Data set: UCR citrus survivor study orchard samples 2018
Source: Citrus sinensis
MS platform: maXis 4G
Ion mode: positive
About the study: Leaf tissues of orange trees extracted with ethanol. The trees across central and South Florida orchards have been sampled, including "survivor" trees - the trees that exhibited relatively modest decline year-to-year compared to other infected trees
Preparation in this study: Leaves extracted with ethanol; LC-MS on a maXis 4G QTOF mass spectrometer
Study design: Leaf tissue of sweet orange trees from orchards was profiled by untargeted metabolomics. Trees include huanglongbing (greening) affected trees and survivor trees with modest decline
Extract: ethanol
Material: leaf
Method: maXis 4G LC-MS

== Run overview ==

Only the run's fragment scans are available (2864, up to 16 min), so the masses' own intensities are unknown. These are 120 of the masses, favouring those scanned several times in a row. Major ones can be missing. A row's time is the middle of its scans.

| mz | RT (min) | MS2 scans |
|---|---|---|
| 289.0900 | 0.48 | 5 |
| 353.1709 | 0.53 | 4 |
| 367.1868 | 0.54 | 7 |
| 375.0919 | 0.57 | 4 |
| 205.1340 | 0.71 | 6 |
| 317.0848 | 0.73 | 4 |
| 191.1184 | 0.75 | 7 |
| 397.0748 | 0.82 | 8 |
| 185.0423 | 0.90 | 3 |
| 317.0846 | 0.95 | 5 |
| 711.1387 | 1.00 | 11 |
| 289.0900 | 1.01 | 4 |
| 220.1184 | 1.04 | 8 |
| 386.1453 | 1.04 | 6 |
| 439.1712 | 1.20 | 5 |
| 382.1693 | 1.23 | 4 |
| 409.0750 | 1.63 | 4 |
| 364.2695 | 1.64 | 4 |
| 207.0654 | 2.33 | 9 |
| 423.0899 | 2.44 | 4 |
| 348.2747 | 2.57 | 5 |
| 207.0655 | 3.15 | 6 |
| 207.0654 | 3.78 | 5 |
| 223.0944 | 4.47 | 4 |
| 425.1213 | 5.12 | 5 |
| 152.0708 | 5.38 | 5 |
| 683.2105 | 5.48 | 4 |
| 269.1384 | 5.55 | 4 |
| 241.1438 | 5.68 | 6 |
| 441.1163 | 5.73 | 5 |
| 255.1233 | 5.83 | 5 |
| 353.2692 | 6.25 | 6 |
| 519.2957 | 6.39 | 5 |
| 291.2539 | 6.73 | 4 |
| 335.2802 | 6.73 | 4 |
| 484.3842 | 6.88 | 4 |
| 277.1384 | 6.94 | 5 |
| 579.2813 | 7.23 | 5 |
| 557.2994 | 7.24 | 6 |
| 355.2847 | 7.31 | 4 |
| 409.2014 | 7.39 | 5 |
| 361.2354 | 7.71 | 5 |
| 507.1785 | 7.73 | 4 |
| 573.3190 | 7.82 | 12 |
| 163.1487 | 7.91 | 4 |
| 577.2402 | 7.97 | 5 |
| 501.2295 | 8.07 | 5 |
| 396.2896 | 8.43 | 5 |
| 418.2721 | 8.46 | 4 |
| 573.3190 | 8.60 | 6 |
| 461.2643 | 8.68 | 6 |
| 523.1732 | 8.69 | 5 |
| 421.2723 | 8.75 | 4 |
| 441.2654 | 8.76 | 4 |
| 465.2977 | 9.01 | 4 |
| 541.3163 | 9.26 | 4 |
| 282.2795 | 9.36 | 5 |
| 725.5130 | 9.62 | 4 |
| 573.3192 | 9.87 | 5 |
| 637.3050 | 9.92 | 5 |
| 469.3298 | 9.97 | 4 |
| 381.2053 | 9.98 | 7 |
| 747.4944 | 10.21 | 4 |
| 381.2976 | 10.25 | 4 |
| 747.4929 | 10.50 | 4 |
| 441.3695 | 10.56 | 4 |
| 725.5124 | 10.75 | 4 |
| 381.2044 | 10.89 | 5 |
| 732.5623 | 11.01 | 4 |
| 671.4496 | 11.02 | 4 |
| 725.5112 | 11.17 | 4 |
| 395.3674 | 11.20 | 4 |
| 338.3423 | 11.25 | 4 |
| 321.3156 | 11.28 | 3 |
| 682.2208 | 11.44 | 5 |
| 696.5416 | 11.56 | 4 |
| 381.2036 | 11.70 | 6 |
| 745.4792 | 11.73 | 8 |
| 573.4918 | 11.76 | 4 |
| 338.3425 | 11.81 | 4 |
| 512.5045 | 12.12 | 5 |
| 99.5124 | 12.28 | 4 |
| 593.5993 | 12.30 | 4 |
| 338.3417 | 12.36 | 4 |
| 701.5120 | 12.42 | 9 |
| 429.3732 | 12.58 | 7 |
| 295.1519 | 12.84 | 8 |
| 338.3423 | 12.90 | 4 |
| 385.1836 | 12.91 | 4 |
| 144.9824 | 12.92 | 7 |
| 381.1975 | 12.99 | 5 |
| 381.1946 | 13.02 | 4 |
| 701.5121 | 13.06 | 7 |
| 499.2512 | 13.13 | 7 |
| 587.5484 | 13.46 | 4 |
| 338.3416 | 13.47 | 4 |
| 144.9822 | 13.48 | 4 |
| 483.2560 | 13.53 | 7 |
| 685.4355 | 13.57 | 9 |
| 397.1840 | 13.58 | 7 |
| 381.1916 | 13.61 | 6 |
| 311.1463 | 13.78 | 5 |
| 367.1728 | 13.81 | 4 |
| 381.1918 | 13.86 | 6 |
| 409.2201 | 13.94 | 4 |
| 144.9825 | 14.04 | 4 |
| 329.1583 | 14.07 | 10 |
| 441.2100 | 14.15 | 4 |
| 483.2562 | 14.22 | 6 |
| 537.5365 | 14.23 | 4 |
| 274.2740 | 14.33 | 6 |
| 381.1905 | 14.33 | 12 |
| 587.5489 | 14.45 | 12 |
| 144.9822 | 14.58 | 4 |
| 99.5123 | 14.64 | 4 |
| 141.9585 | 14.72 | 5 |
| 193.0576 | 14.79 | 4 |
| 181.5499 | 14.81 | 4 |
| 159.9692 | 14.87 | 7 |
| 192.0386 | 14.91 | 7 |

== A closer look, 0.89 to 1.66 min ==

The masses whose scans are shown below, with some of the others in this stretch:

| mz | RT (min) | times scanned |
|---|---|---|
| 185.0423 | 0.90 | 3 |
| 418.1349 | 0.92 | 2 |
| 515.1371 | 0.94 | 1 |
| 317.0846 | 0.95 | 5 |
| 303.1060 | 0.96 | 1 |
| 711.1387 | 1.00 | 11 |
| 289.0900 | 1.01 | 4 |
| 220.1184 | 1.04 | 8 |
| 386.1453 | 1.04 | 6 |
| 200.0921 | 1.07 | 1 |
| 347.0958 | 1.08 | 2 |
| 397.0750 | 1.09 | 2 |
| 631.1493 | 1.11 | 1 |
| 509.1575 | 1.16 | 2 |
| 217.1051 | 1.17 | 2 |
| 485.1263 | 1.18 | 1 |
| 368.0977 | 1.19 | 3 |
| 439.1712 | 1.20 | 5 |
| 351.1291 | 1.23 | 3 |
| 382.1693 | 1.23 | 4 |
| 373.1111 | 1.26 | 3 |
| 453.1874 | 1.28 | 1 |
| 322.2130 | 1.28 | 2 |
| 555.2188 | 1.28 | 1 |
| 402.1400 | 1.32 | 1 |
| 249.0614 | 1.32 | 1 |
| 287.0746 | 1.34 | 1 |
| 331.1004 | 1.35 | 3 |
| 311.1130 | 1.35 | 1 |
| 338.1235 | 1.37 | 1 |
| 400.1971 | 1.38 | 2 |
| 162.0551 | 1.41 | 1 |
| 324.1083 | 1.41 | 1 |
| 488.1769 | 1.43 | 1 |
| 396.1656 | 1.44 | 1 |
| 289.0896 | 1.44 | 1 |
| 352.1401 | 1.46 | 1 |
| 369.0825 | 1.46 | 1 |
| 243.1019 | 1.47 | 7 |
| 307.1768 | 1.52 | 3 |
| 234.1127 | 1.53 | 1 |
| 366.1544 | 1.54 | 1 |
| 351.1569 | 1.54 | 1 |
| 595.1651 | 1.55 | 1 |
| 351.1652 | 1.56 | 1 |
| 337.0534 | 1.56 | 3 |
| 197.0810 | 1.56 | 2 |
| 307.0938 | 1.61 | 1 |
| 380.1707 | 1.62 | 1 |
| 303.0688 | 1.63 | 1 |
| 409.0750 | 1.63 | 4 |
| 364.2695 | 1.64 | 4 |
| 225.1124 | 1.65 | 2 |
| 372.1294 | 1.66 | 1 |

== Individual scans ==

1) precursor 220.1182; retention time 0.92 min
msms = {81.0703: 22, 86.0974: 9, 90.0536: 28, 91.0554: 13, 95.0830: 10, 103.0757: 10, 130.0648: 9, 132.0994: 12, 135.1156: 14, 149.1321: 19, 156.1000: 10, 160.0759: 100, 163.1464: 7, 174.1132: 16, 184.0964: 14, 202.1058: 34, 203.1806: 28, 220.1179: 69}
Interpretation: Best ion formula, uncertain: C9H18NO5+.

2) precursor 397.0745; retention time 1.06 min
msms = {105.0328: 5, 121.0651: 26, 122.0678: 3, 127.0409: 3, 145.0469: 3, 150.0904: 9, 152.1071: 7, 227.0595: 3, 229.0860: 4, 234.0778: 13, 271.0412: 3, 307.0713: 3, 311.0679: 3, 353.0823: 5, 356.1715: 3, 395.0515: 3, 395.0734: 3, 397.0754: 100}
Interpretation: Best ion formula, uncertain: C15H18NaO11+. This ion alone may not settle the call.

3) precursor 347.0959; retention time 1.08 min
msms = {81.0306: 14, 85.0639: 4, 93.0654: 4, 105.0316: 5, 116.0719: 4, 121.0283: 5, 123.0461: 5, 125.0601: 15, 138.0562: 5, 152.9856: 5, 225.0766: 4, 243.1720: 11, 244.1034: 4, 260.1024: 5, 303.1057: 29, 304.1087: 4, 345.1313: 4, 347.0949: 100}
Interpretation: Neutral losses: CO2 to 303.1057. Low-mass fragments fit 125.0601 C7H9O2+.

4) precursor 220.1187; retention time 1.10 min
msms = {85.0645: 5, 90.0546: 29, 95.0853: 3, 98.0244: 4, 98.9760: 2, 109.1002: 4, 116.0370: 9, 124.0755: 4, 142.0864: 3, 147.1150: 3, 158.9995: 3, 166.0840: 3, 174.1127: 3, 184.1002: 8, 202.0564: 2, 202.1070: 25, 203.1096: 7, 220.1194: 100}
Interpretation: [M+H]+ of C9H17NO5, probably pantothenic acid, CC(C)(CO)C(O)C(=O)NCCC(=O)O. Estimated probability 0.88. Class: Organooxygen compounds.
Annotated peaks:
- 85.0645: C5H9O+
- 90.0546: C3H8NO2+
- 95.0853: C7H11+
- 98.0244: C4H4NO2+
- 124.0755: C7H10NO+
- 142.0864: C7H12NO2+
- 174.1127: C8H16NO3+
- 202.1070: C9H16NO4+
- 220.1194: C9H18NO5+ precursor
Candidates for C9H17NO5 [M+H]+, with the chance of each:
- 88% pantothenic acid, CC(C)(CO)C(O)C(=O)NCCC(=O)O
- 12% none of these

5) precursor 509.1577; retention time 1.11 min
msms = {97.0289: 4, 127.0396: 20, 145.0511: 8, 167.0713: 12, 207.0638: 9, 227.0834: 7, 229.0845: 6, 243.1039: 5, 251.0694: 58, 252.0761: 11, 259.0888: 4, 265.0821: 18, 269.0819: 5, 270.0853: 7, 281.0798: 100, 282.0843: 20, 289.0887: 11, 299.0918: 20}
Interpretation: Low-mass fragments fit 145.0511 C7H5N4+, 127.0396 C6H7O3+.

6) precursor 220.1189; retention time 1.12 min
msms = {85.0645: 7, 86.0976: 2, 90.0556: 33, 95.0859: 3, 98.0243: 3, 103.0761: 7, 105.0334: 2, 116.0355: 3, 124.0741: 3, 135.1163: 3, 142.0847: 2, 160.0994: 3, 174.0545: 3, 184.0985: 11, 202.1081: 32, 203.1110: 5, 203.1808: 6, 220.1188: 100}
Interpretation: [M+H]+ of C9H17NO5, probably pantothenic acid, CC(C)(CO)C(O)C(=O)NCCC(=O)O. Estimated probability 0.80.
Annotated peaks:
- 85.0645: C5H9O+
- 90.0556: C3H8NO2+
- 95.0859: C7H11+
- 98.0243: C4H4NO2+
- 103.0761: C5H11O2+ (piece *C(O)C(C)(C)CO)
- 105.0334: C7H5O+
- 202.1081: C9H16NO4+
- 220.1188: C9H18NO5+ precursor
Candidates for C9H17NO5 [M+H]+, with the chance of each:
- 80% pantothenic acid, CC(C)(CO)C(O)C(=O)NCCC(=O)O
- 20% none of these

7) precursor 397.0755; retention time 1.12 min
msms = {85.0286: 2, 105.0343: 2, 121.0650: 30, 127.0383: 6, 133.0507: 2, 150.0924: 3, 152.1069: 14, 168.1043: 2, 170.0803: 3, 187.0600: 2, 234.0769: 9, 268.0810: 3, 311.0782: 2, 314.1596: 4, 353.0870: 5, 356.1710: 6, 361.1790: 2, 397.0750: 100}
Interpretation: Formula candidates: C11H18N4O10P+, score 0.16. Neutral losses: CO2 to 353.0870. Low-mass fragments fit 152.1069 C9H14NO+, 121.0650 C8H9O+, 85.0286 C4H5O2+.

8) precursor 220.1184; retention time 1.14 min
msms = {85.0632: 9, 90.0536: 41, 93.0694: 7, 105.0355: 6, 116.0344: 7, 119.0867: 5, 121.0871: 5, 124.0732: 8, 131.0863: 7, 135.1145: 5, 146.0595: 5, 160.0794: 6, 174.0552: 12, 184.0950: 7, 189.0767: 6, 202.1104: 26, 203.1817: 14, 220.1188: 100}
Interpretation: Best ion formula, uncertain: C9H18NO5+.

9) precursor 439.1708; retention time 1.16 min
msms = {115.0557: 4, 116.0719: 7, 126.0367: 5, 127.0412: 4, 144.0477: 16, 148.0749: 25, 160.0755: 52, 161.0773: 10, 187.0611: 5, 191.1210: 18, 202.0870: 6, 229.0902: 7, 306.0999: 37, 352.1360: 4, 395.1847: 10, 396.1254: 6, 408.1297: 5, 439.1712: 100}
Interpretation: Ion C20H27N2O9+, likely [M+H]+ of C20H26N2O9; structure open. This scan alone may not settle the call. Estimated probability 0.93.
Annotated peaks:
- 148.0749: C9H10NO+
- 160.0755: C10H10NO+
- 187.0611: C8H11O5+
- 202.0870: C12H12NO2+
- 306.0999: C18H14N2O3+•
- 408.1297: C19H22NO9+
- 439.1712: C20H27N2O9+ precursor
Candidates for C20H26N2O9 [M+H]+, with the chance of each:
- 16% CNCCc1c[nH]c2ccc(OC3OC(COC(=O)CC(=O)O)C(O)C(O)C3O)cc12 (in silico)
- 84% none of these

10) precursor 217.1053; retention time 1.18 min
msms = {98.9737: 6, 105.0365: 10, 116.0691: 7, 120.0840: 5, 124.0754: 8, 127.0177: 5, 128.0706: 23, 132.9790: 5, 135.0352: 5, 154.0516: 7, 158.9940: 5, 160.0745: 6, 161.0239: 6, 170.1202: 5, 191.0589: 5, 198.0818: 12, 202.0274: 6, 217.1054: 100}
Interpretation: Unassigned.

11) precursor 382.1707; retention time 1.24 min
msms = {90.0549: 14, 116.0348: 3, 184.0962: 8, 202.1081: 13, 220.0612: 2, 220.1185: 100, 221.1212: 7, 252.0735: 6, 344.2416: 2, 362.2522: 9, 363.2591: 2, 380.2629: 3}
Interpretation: Tentatively CC(C)(COC1OC(CO)C(O)C(O)C1O)C(O)C(=O)NCCC(=O)O or a related isomer (C15H27NO10, [M+H]+). Estimated probability 0.55. Class: Fatty Acyls.
Annotated peaks:
- 90.0549: C3H8NO2+
- 184.0962: C9H14NO3+
- 202.1081: C9H16NO4+
- 220.1185: C9H18NO5+
Candidates for C15H27NO10 [M+H]+, with the chance of each:
- 23% CC(C)(COC1OC(CO)C(O)C(O)C1O)C(O)C(=O)NCCC(=O)O
- 77% none of these

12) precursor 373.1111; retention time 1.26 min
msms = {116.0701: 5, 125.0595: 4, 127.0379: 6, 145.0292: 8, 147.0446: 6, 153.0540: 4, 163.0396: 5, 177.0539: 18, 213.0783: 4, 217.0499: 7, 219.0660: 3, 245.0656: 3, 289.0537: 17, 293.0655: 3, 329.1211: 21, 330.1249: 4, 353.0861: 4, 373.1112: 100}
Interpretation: Best ion formula, uncertain: C14H22NaO10+. Estimated probability 0.80.
Annotated peaks:
- 125.0595: C7H9O2+
- 145.0292: C9H5O2+
- 147.0446: C9H7O2+
- 153.0540: C8H9O3+
- 163.0396: C9H7O3+
- 177.0539: C10H9O3+
- 217.0499: C12H9O4+
- 219.0660: C12H11O4+
- 245.0656: C10H13O7+
- 289.0537: C9H14NaO9+
- 329.1211: C13H22NaO8+

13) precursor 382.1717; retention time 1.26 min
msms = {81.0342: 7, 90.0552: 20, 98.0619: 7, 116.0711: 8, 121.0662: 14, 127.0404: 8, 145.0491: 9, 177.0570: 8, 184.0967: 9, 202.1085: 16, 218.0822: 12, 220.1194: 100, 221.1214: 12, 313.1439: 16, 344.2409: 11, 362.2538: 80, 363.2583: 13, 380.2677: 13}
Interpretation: Composition C15H28NO10+; not identified further. This scan alone may not settle the call.

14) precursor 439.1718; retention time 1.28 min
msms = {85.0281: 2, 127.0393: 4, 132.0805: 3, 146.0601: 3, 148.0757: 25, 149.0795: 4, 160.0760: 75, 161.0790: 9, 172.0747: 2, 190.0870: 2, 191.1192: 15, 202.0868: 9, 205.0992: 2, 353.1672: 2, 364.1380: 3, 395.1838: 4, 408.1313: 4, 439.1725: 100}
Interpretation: Ion C20H27N2O9+, likely [M+H]+ of C20H26N2O9; structure open. Estimated probability 0.99.
Annotated peaks:
- 127.0393: C6H7O3+
- 146.0601: C9H8NO+
- 148.0757: C9H10NO+
- 160.0760: C10H10NO+
- 202.0868: C12H12NO2+
- 439.1725: C20H27N2O9+ precursor
Candidates for C20H26N2O9 [M+H]+, with the chance of each:
- 18% CNCCc1c[nH]c2ccc(OC3OC(COC(=O)CC(=O)O)C(O)C(O)C3O)cc12 (in silico)
- 82% none of these

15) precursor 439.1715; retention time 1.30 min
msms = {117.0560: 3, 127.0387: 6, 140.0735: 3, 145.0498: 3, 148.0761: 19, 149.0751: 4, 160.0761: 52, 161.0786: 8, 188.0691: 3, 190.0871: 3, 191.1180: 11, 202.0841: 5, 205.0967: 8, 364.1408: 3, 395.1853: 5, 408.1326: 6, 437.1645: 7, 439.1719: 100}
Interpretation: Ion C20H27N2O9+, likely [M+H]+ of C20H26N2O9; structure open. Estimated probability 0.96.
Annotated peaks:
- 127.0387: C6H7O3+
- 145.0498: C6H9O4+
- 148.0761: C9H10NO+
- 160.0761: C10H10NO+
- 190.0871: C11H12NO2+
- 191.1180: C11H15N2O+
- 205.0967: C11H13N2O2+
- 364.1408: C18H22NO7+
- 439.1719: C20H27N2O9+ precursor
Candidates for C20H26N2O9 [M+H]+, with the chance of each:
- 18% CNCCc1c[nH]c2ccc(OC3OC(COC(=O)CC(=O)O)C(O)C(O)C3O)cc12 (in silico)
- 82% none of these

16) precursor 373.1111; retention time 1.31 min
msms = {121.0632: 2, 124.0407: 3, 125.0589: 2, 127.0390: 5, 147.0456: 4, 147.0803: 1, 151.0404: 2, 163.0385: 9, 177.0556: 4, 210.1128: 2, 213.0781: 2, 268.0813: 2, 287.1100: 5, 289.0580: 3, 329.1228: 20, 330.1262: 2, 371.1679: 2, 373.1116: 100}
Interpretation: Best ion formula, uncertain: C14H22NaO10+. This scan alone may not settle the call.

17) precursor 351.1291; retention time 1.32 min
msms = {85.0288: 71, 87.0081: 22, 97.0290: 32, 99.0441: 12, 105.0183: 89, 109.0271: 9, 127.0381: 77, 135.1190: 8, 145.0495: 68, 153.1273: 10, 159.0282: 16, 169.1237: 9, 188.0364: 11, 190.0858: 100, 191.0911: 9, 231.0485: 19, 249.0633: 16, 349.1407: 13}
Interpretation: Ion C14H23O10+, likely [M+H]+ of C14H22O10; structure open. Estimated probability 0.96.
Annotated peaks:
- 85.0288: C4H5O2+
- 87.0081: C3H3O3+
- 97.0290: C5H5O2+
- 99.0441: C5H7O2+
- 105.0183: C3H5O4+
- 127.0381: C6H7O3+
- 145.0495: C6H9O4+
- 153.1273: C10H17O+
- 159.0282: C6H7O5+

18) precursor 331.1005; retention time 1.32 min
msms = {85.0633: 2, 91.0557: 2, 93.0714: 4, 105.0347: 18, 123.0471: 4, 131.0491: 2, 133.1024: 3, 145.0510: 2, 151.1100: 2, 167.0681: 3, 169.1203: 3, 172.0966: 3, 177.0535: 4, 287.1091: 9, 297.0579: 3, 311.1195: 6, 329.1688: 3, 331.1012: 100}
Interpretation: Best ion formula, uncertain: C12H20NaO9+. This scan alone may not settle the call.

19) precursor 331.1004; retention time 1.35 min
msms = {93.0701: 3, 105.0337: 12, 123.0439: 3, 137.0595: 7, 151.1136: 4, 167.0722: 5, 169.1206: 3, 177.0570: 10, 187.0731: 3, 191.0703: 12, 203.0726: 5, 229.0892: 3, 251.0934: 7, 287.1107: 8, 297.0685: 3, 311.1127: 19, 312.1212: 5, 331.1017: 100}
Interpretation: Neutral losses: CO2 to 287.1107. Low-mass fragments fit 93.0701 C7H9+.

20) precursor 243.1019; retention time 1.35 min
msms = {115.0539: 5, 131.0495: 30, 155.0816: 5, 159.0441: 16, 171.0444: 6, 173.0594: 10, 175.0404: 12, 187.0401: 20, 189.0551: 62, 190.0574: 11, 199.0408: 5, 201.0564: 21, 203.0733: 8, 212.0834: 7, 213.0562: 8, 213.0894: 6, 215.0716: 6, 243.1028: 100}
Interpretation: Composition C15H15O3+; not identified further. This scan alone may not settle the call. Estimated probability 0.97.
Annotated peaks:
- 115.0539: C9H7+
- 131.0495: C9H7O+
- 159.0441: C10H7O2+
- 171.0444: C11H7O2+
- 173.0594: C11H9O2+
- 187.0401: C11H7O3+
- 189.0551: C11H9O3+
- 212.0834: C14H12O2+•
- 243.1028: C15H15O3+ precursor
Candidates, with the chance of each:
- 12% Meranzin, COc1ccc2ccc(=O)oc2c1CC(O)C(C)(C)O as [M+H-2H2O]+
- 9% Micromarin F, COc1ccc2ccc(=O)oc2c1CC=C(C)CO as [M+H-H2O]+
- 5% Auraptenol, C=C(C)C(O)Cc1c(OC)ccc2ccc(=O)oc12 as [M+H-H2O]+
- 74% none of these

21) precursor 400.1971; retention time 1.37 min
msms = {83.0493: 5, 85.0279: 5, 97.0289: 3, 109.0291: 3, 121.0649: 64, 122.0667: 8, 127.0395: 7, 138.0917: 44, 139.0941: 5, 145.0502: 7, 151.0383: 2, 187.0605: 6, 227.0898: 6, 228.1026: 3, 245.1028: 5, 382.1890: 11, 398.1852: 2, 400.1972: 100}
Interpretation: Low-mass fragments fit 138.0917 C8H12NO+, 127.0395 C6H7O3+, 121.0649 C8H9O+, 97.0289 C5H5O2+, 85.0279 C4H5O2+, 83.0493 C5H7O+.

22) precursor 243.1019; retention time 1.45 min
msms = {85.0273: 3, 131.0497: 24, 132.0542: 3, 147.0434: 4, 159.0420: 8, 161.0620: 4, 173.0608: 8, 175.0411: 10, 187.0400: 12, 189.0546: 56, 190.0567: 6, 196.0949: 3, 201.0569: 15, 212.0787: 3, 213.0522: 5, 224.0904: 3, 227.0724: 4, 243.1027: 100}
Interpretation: Composition C15H15O3+; not identified further. This scan alone may not settle the call. Estimated probability 0.97.
Annotated peaks:
- 131.0497: C9H7O+
- 147.0434: C9H7O2+
- 173.0608: C11H9O2+
- 187.0400: C11H7O3+
- 189.0546: C11H9O3+
- 243.1027: C15H15O3+ precursor
Candidates, with the chance of each:
- 12% Meranzin, COc1ccc2ccc(=O)oc2c1CC(O)C(C)(C)O as [M+H-2H2O]+
- 9% Micromarin F, COc1ccc2ccc(=O)oc2c1CC=C(C)CO as [M+H-H2O]+
- 5% Auraptenol, C=C(C)C(O)Cc1c(OC)ccc2ccc(=O)oc12 as [M+H-H2O]+
- 74% none of these

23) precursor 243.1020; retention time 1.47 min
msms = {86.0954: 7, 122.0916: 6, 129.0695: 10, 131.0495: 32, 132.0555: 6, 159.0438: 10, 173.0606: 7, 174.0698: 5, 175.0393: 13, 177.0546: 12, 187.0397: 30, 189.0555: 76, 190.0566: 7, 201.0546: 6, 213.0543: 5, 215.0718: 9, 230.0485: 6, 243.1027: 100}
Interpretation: Composition C15H15O3+; not identified further. Estimated probability 1.00.
Annotated peaks:
- 129.0695: C10H9+
- 131.0495: C9H7O+
- 159.0438: C10H7O2+
- 173.0606: C11H9O2+
- 175.0393: C10H7O3+
- 177.0546: C10H9O3+
- 187.0397: C11H7O3+
- 189.0555: C11H9O3+
- 201.0546: C12H9O3+
- 213.0543: C13H9O3+
- 243.1027: C15H15O3+ precursor

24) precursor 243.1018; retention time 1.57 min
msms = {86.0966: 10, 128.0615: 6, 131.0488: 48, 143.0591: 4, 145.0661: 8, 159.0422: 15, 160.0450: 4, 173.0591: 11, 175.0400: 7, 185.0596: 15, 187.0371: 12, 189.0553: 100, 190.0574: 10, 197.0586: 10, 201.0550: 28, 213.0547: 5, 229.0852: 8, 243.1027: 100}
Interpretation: Composition C15H15O3+; not identified further. Estimated probability 1.00.
Annotated peaks:
- 131.0488: C9H7O+
- 173.0591: C11H9O2+
- 175.0400: C10H7O3+
- 185.0596: C12H9O2+
- 189.0553: C11H9O3+
- 201.0550: C12H9O3+
- 213.0547: C13H9O3+
- 229.0852: C14H13O3+
- 243.1027: C15H15O3+ precursor

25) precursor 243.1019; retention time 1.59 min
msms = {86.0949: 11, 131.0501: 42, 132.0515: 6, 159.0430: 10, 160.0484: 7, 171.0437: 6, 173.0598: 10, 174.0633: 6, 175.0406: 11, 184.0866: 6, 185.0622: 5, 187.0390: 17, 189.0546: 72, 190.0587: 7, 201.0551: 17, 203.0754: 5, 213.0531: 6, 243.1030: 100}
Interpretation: Neutral losses: C3H6 to 201.0551, C4H8 to 187.0390.

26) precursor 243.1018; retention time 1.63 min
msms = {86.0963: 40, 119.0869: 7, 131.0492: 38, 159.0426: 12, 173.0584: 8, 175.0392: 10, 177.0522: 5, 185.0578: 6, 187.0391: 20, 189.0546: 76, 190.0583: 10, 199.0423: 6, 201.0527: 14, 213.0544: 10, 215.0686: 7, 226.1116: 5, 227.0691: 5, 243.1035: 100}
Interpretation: Neutral losses: C4H8 to 187.0391, C5H8 to 175.0392. Low-mass fragments fit 86.0963 C5H12N+. Possible markers: 86.0963 (leucine or isoleucine immonium).

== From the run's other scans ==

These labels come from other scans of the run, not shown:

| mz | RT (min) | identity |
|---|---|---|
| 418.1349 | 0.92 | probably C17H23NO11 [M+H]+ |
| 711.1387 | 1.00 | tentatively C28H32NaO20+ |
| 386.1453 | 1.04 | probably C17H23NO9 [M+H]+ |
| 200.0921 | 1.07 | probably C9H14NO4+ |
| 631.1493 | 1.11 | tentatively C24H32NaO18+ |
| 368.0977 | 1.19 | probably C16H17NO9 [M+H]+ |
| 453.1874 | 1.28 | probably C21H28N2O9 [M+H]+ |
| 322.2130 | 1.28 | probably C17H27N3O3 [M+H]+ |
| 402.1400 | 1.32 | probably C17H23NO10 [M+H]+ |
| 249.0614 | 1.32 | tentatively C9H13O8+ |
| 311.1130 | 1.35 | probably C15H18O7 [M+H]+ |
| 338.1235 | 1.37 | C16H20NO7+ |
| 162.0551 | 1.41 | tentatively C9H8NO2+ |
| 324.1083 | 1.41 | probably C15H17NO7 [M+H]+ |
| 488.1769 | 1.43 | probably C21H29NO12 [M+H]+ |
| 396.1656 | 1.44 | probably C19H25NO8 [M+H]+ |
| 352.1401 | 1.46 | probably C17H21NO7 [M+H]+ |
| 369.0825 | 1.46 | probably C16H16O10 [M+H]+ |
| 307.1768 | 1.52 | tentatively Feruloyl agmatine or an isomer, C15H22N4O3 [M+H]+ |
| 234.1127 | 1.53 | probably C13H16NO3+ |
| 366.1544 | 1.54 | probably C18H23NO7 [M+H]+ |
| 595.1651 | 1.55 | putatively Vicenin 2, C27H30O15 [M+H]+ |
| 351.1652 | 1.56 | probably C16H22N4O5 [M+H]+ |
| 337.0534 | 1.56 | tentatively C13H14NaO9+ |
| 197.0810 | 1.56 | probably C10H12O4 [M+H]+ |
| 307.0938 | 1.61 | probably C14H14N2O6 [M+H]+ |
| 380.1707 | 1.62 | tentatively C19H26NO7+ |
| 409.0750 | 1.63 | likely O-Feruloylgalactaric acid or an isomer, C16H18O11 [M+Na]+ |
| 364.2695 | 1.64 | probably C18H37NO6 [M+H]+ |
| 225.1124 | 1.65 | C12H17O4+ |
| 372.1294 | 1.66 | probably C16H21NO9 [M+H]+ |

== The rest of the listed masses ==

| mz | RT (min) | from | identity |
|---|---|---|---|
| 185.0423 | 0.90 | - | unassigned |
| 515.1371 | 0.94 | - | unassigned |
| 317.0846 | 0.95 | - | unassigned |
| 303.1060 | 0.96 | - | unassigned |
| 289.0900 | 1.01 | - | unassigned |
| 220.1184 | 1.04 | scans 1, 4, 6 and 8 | likely pantothenic acid, C9H17NO5 [M+H]+ |
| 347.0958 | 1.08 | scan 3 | unassigned |
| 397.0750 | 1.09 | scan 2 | tentatively C15H18NaO11+ |
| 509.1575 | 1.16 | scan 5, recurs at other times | unassigned (perhaps background, or a peak's tail) |
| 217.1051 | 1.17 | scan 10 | unassigned |
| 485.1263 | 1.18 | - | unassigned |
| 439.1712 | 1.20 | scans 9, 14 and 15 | probably C20H26N2O9 [M+H]+ |
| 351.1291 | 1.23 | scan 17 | probably C14H22O10 [M+H]+ |
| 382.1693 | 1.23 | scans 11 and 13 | tentatively CC(C)(COC1OC(CO)C(O)C(O)C1O)C(O)C(=O)NCCC(=O)O or an isomer, C15H27NO10 [M+H]+ |
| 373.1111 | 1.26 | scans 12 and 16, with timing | probably [M+Na]+ of the molecule that gives 351.1291 (C14H22O10) |
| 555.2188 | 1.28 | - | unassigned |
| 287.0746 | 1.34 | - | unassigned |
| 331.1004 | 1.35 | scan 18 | tentatively C12H20NaO9+ |
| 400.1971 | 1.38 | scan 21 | unassigned |
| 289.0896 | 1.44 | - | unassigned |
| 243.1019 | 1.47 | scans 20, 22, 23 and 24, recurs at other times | probably C15H15O3+ (perhaps background, or a peak's tail) |
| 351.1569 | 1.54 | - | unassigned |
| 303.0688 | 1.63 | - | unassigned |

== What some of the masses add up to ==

- At 1.23 min, 2 masses probably come from one molecule, C14H22O10: 351.1291 [M+H]+ and 373.1111 [M+Na]+.